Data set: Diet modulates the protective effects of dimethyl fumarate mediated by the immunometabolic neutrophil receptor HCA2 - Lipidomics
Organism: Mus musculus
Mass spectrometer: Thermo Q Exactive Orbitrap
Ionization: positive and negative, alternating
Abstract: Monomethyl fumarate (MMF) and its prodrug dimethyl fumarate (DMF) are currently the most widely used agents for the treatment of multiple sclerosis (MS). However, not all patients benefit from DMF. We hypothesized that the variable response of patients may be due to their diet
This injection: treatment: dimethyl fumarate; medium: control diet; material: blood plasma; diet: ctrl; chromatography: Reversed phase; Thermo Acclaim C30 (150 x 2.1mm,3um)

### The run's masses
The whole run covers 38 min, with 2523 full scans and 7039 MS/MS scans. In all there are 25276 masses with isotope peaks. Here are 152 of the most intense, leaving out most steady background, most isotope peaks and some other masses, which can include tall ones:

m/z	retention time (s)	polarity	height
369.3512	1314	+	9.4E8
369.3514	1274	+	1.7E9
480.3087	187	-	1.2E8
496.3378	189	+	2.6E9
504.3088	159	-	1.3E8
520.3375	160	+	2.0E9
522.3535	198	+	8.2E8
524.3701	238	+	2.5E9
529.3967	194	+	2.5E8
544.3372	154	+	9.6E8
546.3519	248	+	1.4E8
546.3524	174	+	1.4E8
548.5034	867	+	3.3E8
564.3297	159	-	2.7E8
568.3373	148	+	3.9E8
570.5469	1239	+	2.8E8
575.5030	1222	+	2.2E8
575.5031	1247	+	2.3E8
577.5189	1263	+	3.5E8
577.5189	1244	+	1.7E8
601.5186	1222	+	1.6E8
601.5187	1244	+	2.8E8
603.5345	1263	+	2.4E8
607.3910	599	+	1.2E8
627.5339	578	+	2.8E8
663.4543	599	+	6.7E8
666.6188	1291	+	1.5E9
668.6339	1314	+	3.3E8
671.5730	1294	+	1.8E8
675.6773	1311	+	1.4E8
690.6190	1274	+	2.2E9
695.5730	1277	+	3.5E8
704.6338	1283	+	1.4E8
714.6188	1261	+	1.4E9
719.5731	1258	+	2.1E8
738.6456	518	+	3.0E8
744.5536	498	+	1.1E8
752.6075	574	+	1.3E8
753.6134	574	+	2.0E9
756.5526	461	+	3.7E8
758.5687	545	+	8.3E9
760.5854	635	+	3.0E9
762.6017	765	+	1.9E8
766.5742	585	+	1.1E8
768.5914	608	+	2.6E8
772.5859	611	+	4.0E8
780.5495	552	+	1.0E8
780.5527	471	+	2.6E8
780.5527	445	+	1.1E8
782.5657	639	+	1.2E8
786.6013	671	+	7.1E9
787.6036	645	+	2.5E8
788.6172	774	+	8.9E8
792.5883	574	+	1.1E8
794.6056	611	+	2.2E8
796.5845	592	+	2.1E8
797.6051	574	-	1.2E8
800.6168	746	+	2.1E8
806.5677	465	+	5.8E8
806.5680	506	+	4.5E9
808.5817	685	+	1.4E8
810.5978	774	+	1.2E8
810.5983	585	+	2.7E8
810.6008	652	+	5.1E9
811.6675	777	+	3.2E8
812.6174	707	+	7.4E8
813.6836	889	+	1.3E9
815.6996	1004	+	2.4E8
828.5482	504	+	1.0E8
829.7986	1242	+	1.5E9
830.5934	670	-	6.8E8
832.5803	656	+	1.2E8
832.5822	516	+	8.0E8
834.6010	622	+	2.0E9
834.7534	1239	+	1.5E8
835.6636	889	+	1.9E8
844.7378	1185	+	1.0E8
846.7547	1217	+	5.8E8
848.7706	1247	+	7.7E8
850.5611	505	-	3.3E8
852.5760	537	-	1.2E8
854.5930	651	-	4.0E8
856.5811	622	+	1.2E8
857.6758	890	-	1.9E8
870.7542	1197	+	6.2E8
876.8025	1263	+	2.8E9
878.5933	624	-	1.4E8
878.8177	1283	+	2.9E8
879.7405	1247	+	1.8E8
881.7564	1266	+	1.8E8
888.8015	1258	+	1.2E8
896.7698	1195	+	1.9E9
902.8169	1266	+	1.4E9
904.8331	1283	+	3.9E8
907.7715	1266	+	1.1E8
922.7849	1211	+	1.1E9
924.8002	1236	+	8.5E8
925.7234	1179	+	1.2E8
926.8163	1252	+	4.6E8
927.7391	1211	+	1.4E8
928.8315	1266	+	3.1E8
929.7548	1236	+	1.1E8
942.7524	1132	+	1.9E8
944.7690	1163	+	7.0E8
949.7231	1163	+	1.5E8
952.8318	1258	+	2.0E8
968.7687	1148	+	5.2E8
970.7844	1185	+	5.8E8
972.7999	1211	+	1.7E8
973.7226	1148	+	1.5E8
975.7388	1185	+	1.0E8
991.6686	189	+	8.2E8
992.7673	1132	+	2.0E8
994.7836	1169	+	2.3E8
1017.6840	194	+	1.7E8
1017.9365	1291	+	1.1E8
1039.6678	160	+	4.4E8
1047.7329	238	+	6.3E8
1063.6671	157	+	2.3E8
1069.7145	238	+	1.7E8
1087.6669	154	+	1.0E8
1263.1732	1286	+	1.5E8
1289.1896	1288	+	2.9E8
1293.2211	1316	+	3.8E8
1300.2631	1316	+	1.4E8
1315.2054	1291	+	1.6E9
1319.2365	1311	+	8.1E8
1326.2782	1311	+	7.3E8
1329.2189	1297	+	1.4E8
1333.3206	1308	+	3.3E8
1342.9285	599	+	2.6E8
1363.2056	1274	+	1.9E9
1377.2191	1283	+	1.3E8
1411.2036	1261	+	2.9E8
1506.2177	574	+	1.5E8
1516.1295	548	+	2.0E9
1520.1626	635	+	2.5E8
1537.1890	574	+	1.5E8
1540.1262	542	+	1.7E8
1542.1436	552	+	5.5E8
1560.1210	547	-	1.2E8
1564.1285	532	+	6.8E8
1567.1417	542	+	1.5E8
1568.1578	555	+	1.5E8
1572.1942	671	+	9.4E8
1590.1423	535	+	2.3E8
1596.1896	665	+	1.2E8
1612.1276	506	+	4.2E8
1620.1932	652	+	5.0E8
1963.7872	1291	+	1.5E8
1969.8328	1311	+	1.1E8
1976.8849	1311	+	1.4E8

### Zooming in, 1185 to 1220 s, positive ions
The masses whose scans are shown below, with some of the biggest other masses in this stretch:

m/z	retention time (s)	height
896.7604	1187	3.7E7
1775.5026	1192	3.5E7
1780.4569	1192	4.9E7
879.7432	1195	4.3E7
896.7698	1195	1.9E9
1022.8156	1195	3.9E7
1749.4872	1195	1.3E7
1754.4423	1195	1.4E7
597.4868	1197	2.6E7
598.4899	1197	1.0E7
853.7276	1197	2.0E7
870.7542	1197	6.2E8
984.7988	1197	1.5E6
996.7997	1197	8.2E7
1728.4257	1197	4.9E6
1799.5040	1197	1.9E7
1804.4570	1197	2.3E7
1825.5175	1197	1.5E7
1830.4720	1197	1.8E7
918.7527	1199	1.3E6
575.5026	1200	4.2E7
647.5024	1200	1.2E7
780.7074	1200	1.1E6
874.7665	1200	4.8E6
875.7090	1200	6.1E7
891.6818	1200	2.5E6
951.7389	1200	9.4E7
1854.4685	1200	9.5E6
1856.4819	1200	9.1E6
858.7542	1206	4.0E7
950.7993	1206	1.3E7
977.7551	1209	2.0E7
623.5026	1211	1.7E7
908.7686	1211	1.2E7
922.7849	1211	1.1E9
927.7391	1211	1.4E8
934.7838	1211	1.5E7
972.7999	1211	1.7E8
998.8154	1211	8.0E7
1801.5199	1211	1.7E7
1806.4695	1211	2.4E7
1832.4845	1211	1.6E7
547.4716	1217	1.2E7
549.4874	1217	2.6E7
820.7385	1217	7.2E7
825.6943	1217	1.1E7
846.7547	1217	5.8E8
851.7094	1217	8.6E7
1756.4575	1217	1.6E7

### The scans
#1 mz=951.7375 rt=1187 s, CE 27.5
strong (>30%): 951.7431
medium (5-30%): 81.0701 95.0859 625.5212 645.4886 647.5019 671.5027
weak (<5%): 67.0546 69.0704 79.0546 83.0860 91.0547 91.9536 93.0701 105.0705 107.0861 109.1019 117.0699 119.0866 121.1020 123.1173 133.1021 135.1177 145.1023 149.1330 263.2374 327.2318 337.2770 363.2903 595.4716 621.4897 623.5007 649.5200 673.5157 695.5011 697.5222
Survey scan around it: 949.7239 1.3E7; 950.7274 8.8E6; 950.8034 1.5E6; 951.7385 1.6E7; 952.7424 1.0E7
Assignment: Tentative composition C61H100NaO6+.
Fragment ions:
  67.0546 C5H7+
  69.0704 C5H9+
  79.0546 C6H7+
  81.0701 C6H9+
  83.0860 C6H11+
  91.0547 C7H7+
  93.0701 C7H9+
  95.0859 C7H11+
  105.0705 C8H9+
  107.0861 C8H11+
  109.1019 C8H13+
  117.0699 C9H9+
  119.0866 C9H11+
  121.1020 C9H13+
  123.1173 C9H15+
  133.1021 C10H13+
  135.1177 C10H15+
  145.1023 C11H13+
  149.1330 C11H17+
  263.2374 C18H31O+
  337.2770 C21H37O3+
  623.5007 C39H68NaO4+
  673.5157 C43H70NaO4+
  695.5011 C45H68NaO4+
  951.7431 C61H100NaO6+ (precursor)

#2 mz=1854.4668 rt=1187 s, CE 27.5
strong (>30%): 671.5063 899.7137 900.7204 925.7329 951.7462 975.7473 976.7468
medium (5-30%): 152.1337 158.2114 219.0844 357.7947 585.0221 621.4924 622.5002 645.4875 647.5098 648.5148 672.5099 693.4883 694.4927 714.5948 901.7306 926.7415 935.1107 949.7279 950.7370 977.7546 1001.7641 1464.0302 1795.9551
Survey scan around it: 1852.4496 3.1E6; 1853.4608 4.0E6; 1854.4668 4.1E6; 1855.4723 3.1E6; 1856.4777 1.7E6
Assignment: Tentative composition C122H197O12+. This ion alone may not settle the call. Much of the strong signal is not assigned to this ion.

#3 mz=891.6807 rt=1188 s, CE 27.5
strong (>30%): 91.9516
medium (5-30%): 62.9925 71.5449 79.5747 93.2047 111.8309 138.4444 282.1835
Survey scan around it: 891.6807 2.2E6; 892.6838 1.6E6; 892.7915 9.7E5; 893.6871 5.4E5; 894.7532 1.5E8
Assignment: Tentative composition C55H96KO6+. This ion alone may not settle the call. Much of the strong signal is not assigned to this ion.

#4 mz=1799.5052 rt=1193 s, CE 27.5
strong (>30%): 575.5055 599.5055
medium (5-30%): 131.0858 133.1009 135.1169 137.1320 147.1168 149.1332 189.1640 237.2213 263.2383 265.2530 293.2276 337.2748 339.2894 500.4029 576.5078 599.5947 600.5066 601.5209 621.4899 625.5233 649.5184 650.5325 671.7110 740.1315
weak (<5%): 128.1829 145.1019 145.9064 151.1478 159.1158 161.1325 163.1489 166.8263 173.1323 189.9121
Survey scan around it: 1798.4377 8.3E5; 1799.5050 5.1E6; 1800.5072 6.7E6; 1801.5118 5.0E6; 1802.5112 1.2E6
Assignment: The ion is C116H200NO12+. This ion alone may not settle the call. Much of the strong signal is not assigned to this ion.

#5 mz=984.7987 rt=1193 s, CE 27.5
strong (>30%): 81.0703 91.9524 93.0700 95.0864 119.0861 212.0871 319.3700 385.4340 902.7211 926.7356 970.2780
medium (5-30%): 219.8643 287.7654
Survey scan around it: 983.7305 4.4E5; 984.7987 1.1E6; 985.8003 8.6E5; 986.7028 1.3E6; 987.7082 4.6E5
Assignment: Tentative composition C64H106NO6+.
Fragment ions:
  81.0703 C6H9+
  93.0700 C7H9+
  95.0864 C7H11+
  119.0861 C9H11+
  902.7211 C58H96NO6+ (loss of C6H10)
  926.7356 C61H98O6+•

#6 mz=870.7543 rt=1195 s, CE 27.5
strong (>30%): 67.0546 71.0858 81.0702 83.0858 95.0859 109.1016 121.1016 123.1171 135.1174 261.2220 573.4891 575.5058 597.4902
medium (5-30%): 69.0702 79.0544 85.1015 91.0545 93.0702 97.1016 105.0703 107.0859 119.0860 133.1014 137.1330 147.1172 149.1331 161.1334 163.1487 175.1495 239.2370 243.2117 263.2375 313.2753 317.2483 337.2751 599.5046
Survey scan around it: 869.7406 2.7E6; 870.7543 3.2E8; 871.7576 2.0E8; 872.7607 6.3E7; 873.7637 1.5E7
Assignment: Comes out with scan 3, and the two masses fit one molecule, C55H96O6, as [M+K]+ there and [M+NH4]+ here. [M+NH4]+ of TG 52:5, C55H96O6 (rule-based lipid annotation).
Fragment ions:
  67.0546 C5H7+
  69.0702 C5H9+
  71.0858 C5H11+
  79.0544 C6H7+
  81.0702 C6H9+
  83.0858 C6H11+
  85.1015 C6H13+
  91.0545 C7H7+
  93.0702 C7H9+
  95.0859 C7H11+
  97.1016 C7H13+
  105.0703 C8H9+
  107.0859 C8H11+
  109.1016 C8H13+
  119.0860 C9H11+
  121.1016 C9H13+
  123.1171 C9H15+
  133.1014 C10H13+
  135.1174 C10H15+
  137.1330 C10H17+
  147.1172 C11H15+
  149.1331 C11H17+
  161.1334 C12H17+
  163.1487 C12H19+
  175.1495 C13H19+
  239.2370 C16H31O+
  243.2117 C18H27+
  261.2220 C18H29O+
  263.2375 C18H31O+
  313.2753 C19H37O3+
  317.2483 C21H33O2+
  337.2751 C21H37O3+
  573.4891 C37H65O4+
  575.5058 C37H67O4+
  597.4902 C39H65O4+
  599.5046 C39H67O4+

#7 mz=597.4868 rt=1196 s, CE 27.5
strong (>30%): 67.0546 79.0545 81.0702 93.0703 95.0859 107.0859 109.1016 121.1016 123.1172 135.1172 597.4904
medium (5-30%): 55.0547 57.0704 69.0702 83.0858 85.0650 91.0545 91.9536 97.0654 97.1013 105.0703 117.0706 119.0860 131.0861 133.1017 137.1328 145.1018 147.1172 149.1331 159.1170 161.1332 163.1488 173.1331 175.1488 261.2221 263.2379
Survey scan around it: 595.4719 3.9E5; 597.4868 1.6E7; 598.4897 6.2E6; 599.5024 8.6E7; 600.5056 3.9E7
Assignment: Tentative composition C39H65O4+.
Fragment ions:
  55.0547 C4H7+
  57.0704 C4H9+
  67.0546 C5H7+
  69.0702 C5H9+
  79.0545 C6H7+
  81.0702 C6H9+
  83.0858 C6H11+
  85.0650 C5H9O+
  91.0545 C7H7+
  93.0703 C7H9+
  95.0859 C7H11+
  97.0654 C6H9O+
  97.1013 C7H13+
  105.0703 C8H9+
  107.0859 C8H11+
  109.1016 C8H13+
  117.0706 C9H9+
  119.0860 C9H11+
  121.1016 C9H13+
  123.1172 C9H15+
  131.0861 C10H11+
  133.1017 C10H13+
  135.1172 C10H15+
  137.1328 C10H17+
  145.1018 C11H13+
  147.1172 C11H15+
  149.1331 C11H17+
  159.1170 C12H15+
  161.1332 C12H17+
  163.1488 C12H19+
  173.1331 C13H17+
  175.1488 C13H19+
  261.2221 C18H29O+
  263.2379 C18H31O+
  597.4904 C39H65O4+ (precursor)

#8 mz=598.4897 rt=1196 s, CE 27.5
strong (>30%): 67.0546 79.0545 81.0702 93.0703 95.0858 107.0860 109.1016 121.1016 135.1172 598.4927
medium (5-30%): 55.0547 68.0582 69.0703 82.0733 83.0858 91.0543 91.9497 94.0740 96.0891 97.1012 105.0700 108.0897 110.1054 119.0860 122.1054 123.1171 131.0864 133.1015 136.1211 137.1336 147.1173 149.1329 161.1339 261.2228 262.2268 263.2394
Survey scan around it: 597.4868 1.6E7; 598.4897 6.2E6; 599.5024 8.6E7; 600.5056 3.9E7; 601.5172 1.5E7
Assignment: Tentative composition C39H65O4+.

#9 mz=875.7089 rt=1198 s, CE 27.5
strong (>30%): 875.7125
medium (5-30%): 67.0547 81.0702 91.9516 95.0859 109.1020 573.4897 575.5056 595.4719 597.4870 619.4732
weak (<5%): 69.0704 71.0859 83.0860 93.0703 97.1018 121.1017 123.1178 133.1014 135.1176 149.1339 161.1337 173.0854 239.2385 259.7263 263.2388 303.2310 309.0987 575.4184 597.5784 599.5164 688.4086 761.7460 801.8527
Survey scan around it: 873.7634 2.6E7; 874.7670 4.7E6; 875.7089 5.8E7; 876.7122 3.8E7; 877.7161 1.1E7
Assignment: Appears at about the same time as scan 6, and together they fit one molecule, C55H96O6, as [M+NH4]+ there and [M+Na]+ here. The ion is then C55H96NaO6+.
Fragment ions:
  67.0547 C5H7+
  69.0704 C5H9+
  71.0859 C5H11+
  81.0702 C6H9+
  83.0860 C6H11+
  93.0703 C7H9+
  95.0859 C7H11+
  97.1018 C7H13+
  109.1020 C8H13+
  121.1017 C9H13+
  123.1178 C9H15+
  133.1014 C10H13+
  135.1176 C10H15+
  149.1339 C11H17+
  161.1337 C12H17+
  239.2385 C16H31O+
  263.2388 C18H31O+
  599.5164 C41H68NaO+
  619.4732 C39H64NaO4+
  875.7125 C55H96NaO6+ (precursor)

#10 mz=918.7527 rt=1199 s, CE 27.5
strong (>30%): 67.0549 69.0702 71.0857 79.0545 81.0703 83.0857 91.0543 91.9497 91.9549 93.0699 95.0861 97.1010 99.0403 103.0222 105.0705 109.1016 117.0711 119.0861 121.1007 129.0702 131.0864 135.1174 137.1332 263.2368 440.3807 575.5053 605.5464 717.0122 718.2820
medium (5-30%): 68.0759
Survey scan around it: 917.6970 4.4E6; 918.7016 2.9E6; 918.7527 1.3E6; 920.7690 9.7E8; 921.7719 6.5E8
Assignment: The ion is C57H101NNaO6+. This ion alone may not settle the call.
Fragment ions:
  67.0549 C5H7+
  69.0702 C5H9+
  71.0857 C5H11+
  79.0545 C6H7+
  81.0703 C6H9+
  83.0857 C6H11+
  91.0543 C7H7+
  93.0699 C7H9+
  95.0861 C7H11+
  97.1010 C7H13+
  105.0705 C8H9+
  109.1016 C8H13+
  117.0711 C9H9+
  119.0861 C9H11+
  121.1007 C9H13+
  129.0702 C10H9+
  131.0864 C10H11+
  135.1174 C10H15+
  137.1332 C10H17+
  605.5464 C37H74NaO4+

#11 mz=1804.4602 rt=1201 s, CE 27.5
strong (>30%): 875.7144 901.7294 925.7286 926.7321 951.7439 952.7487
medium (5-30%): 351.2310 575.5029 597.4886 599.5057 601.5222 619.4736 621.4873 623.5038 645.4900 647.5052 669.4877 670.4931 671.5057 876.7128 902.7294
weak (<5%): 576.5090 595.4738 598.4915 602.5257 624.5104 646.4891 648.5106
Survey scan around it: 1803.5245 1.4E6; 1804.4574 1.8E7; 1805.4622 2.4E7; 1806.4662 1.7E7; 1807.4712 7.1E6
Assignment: Tentative composition C116H196NaO12+. This ion alone may not settle the call. Much of the strong signal is not assigned to this ion.

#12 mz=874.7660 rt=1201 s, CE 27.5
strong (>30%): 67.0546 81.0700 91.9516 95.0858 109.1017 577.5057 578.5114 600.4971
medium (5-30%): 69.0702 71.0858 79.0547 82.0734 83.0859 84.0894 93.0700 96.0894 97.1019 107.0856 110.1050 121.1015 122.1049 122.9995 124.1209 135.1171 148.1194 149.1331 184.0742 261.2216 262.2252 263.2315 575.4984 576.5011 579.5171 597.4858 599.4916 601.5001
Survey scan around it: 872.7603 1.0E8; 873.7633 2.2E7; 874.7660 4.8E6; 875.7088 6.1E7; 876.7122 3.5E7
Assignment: Tentative composition C58H100NO4+. This ion alone may not settle the call.
Fragment ions:
  67.0546 C5H7+
  69.0702 C5H9+
  71.0858 C5H11+
  79.0547 C6H7+
  81.0700 C6H9+
  83.0859 C6H11+
  93.0700 C7H9+
  95.0858 C7H11+
  97.1019 C7H13+
  107.0856 C8H11+
  109.1017 C8H13+
  121.1015 C9H13+
  135.1171 C10H15+
  149.1331 C11H17+
  261.2216 C18H29O+
  576.5011 C36H66NO4+
  577.5057 C36H67NO4+•
  578.5114 C40H66O2+•
  579.5171 C40H67O2+
  597.4858 C39H65O4+
  599.4916 C38H65NO4+•
  600.4971 C38H66NO4+
  601.5001 C42H65O2+

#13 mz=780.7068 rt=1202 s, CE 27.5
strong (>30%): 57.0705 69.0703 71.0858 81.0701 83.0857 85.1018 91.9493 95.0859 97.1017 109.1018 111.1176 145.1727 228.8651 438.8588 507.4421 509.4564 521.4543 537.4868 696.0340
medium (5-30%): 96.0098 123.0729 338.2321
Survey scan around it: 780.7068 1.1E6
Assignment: Tentative composition C48H94NO6+.
Fragment ions:
  57.0705 C4H9+
  69.0703 C5H9+
  71.0858 C5H11+
  81.0701 C6H9+
  83.0857 C6H11+
  85.1018 C6H13+
  95.0859 C7H11+
  97.1017 C7H13+
  109.1018 C8H13+
  111.1176 C8H15+
  338.2321 C19H32NO4+
  507.4421 C32H59O4+
  509.4564 C32H61O4+
  537.4868 C34H65O4+

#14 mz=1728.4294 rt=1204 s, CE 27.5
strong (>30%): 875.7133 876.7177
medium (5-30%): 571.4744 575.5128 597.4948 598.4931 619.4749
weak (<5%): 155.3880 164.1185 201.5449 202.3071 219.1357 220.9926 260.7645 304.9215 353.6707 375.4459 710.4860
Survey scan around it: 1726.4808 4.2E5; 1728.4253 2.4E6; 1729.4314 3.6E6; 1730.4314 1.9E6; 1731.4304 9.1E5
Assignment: Elutes with scan 6, and the two masses fit one molecule, C55H96O6, as [M+NH4]+ there and [2M+Na]+ here. The ion is then C110H192NaO12+.

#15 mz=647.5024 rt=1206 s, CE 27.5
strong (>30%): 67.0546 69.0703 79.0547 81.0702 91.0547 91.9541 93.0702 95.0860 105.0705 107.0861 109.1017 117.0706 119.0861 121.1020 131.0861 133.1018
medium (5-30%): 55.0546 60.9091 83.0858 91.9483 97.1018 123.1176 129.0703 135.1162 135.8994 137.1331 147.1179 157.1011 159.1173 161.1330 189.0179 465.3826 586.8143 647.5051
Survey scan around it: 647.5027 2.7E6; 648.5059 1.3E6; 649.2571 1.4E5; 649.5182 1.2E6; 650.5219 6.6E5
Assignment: This mass peaks at the same time as that of scan 1, which has this ion among its fragments, so it may be a piece broken off in the ion source. Without that clue: The ion is C41H68NaO4+. This ion alone may not settle the call.
Fragment ions:
  55.0546 C4H7+
  67.0546 C5H7+
  69.0703 C5H9+
  79.0547 C6H7+
  81.0702 C6H9+
  83.0858 C6H11+
  91.0547 C7H7+
  93.0702 C7H9+
  95.0860 C7H11+
  97.1018 C7H13+
  105.0705 C8H9+
  107.0861 C8H11+
  109.1017 C8H13+
  117.0706 C9H9+
  119.0861 C9H11+
  121.1020 C9H13+
  123.1176 C9H15+
  129.0703 C10H9+
  131.0861 C10H11+
  133.1018 C10H13+
  137.1331 C10H17+
  147.1179 C11H15+
  157.1011 C12H13+
  159.1173 C12H15+
  161.1330 C12H17+
  647.5051 C41H68NaO4+ (precursor)

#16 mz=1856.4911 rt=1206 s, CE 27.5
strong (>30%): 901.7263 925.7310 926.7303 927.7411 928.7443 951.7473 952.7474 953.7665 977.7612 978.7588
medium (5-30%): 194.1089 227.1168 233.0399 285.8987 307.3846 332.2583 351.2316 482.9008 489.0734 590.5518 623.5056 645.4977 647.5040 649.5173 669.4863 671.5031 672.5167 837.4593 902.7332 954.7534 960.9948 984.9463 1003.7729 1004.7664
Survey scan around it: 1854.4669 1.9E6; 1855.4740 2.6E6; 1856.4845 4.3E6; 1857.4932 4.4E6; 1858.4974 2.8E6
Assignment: Tentative composition C120H200NaO12+. This ion alone may not settle the call. Much of the strong signal is not assigned to this ion.

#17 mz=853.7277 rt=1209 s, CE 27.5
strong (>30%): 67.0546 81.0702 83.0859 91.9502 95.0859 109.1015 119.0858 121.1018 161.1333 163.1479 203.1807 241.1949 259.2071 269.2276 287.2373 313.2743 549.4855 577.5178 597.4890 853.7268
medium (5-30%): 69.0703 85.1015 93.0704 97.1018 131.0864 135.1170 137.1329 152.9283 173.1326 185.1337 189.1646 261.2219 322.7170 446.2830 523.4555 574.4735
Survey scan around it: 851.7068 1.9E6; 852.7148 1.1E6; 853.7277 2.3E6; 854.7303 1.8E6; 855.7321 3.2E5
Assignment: This mass peaks at the same time as that of scan 6, and the two masses fit one molecule, C55H96O6, as [M+NH4]+ there and [M+H]+ here. That would make the ion C55H97O6+.
Fragment ions:
  67.0546 C5H7+
  69.0703 C5H9+
  81.0702 C6H9+
  83.0859 C6H11+
  85.1015 C6H13+
  93.0704 C7H9+
  95.0859 C7H11+
  97.1018 C7H13+
  109.1015 C8H13+
  119.0858 C9H11+
  121.1018 C9H13+
  131.0864 C10H11+
  135.1170 C10H15+
  137.1329 C10H17+
  161.1333 C12H17+
  163.1479 C12H19+
  173.1326 C13H17+
  185.1337 C14H17+
  189.1646 C14H21+
  203.1807 C15H23+
  241.1949 C18H25+
  259.2071 C18H27O+
  261.2219 C18H29O+
  269.2276 C20H29+
  287.2373 C20H31O+
  313.2743 C19H37O3+
  523.4555 C36H59O2+
  577.5178 C37H69O4+
  597.4890 C39H65O4+
  853.7268 C55H97O6+ (precursor)

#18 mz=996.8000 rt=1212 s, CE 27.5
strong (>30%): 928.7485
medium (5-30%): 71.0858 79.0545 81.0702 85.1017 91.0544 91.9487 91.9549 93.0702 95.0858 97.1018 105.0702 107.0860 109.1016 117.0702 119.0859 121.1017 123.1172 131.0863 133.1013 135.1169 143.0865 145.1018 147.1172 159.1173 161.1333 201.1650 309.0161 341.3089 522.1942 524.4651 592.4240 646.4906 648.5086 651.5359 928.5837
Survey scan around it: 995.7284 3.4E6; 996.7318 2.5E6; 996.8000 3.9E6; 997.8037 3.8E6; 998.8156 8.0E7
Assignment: Tentative composition C65H106NO6+.
Fragment ions:
  71.0858 C5H11+
  79.0545 C6H7+
  81.0702 C6H9+
  85.1017 C6H13+
  91.0544 C7H7+
  93.0702 C7H9+
  95.0858 C7H11+
  97.1018 C7H13+
  105.0702 C8H9+
  107.0860 C8H11+
  109.1016 C8H13+
  117.0702 C9H9+
  119.0859 C9H11+
  121.1017 C9H13+
  123.1172 C9H15+
  131.0863 C10H11+
  133.1013 C10H13+
  135.1169 C10H15+
  143.0865 C11H11+
  145.1018 C11H13+
  147.1172 C11H15+
  159.1173 C12H15+
  161.1333 C12H17+
  201.1650 C15H21+
  651.5359 C43H71O4+
  928.7485 C60H98NO6+ (loss of C5H8)

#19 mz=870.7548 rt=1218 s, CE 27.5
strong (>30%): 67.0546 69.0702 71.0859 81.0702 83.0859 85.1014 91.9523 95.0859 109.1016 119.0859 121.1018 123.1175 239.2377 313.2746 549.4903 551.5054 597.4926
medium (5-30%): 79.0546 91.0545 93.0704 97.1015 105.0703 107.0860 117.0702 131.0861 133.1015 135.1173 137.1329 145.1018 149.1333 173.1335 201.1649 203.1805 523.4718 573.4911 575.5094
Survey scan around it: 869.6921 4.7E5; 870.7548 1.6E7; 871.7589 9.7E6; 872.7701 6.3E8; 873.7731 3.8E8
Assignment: This mass peaks at the same time as that of scan 3, and together they fit one molecule, C55H96O6, as [M+K]+ there and [M+NH4]+ here. Level 3: TG 52:5 | C55H96O6 | [M+NH4]+. Sum composition; the individual chains are not resolved.
Fragment ions:
  67.0546 C5H7+
  69.0702 C5H9+
  71.0859 C5H11+
  79.0546 C6H7+
  81.0702 C6H9+
  83.0859 C6H11+
  85.1014 C6H13+
  91.0545 C7H7+
  93.0704 C7H9+
  95.0859 C7H11+
  97.1015 C7H13+
  105.0703 C8H9+
  107.0860 C8H11+
  109.1016 C8H13+
  117.0702 C9H9+
  119.0859 C9H11+
  121.1018 C9H13+
  123.1175 C9H15+
  131.0861 C10H11+
  133.1015 C10H13+
  135.1173 C10H15+
  137.1329 C10H17+
  145.1018 C11H13+
  149.1333 C11H17+
  173.1335 C13H17+
  201.1649 C15H21+
  203.1805 C15H23+
  239.2377 C16H31O+
  313.2746 C19H37O3+
  523.4718 C33H63O4+
  549.4903 C35H65O4+
  551.5054 C35H67O4+
  573.4911 C37H65O4+
  597.4926 C39H65O4+

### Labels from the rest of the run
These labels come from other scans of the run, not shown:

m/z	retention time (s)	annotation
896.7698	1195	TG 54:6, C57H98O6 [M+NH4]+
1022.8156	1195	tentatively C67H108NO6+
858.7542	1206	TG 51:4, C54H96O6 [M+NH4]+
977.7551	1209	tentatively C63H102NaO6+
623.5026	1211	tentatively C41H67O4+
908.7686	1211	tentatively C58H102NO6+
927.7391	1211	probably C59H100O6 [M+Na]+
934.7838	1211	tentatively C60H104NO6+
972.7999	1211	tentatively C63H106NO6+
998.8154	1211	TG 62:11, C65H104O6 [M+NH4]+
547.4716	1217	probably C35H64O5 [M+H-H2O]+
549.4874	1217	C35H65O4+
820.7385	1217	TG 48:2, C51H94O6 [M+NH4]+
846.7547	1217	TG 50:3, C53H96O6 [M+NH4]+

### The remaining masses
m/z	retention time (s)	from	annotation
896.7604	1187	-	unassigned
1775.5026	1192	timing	probably [2M+NH4]+ of the molecule that gives 896.7698 (TG 54:6)
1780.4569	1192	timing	probably [2M+Na]+ of the molecule that gives 896.7698 (TG 54:6)
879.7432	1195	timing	probably [M+H]+ of the molecule that gives 896.7698 (TG 54:6)
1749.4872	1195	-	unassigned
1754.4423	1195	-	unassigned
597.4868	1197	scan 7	tentatively C39H65O4+
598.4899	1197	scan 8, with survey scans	probably an isotope peak of 597.4868
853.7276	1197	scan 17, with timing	probably [M+H]+ of the molecule that gives 870.7542 (TG 52:5)
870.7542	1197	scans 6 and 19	TG 52:5, C55H96O6 [M+NH4]+
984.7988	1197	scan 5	tentatively C64H106NO6+
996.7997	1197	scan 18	tentatively C65H106NO6+
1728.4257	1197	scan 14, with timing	probably [2M+Na]+ of the molecule that gives 870.7542 (TG 52:5)
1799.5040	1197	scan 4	probably C116H200NO12+ (the spectrum may be mixed)
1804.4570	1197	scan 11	tentatively C116H196NaO12+ (the spectrum may be mixed)
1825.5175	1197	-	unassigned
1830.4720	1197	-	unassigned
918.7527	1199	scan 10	probably C57H101NNaO6+
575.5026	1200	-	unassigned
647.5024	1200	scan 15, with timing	C41H68NaO4+, probably an in-source fragment of the molecule that gives 951.7389 (tentatively C61H100NaO6+)
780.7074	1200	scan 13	tentatively C48H94NO6+
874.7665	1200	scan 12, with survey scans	probably an isotope peak of 870.7542, and not the ion that its scan alone suggests
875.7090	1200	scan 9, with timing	probably [M+Na]+ of the molecule that gives 870.7542 (TG 52:5)
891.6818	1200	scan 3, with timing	probably [M+K]+ of the molecule that gives 870.7542 (TG 52:5)
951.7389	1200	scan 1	tentatively C61H100NaO6+
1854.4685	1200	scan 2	tentatively C122H197O12+ (the spectrum may be mixed)
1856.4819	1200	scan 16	tentatively C120H200NaO12+ (the spectrum may be mixed)
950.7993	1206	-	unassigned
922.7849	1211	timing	probably [M+NH4]+ of the molecule that gives 927.7391 (C59H100O6)
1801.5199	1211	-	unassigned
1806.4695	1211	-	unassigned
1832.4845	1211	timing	probably [2M+Na]+ of the molecule that gives 927.7391 (C59H100O6)
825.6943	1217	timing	probably [M+Na]+ of the molecule that gives 820.7385 (TG 48:2)
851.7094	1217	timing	probably [M+Na]+ of the molecule that gives 846.7547 (TG 50:3)
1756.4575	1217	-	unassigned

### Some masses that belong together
- At 1195 s, 4 masses probably come from one molecule, TG 54:6 (C57H98O6): 896.7698 [M+NH4]+, 879.7432 [M+H]+, 1780.4569 [2M+Na]+ and 1775.5026 [2M+NH4]+.
- At 1197 s, 5 masses probably come from one molecule, TG 52:5 (C55H96O6): 870.7542 [M+NH4]+, 853.7276 [M+H]+, 875.7090 [M+Na]+, 891.6818 [M+K]+ and 1728.4257 [2M+Na]+.
- At 1211 s, 3 masses probably come from one molecule, C59H100O6: 927.7391 [M+Na]+, 922.7849 [M+NH4]+ and 1832.4845 [2M+Na]+.
- At 1217 s, 2 masses probably come from one molecule, TG 50:3 (C53H96O6): 846.7547 [M+NH4]+ and 851.7094 [M+Na]+.
- At 1217 s, 2 masses probably come from one molecule, TG 48:2 (C51H94O6): 820.7385 [M+NH4]+ and 825.6943 [M+Na]+.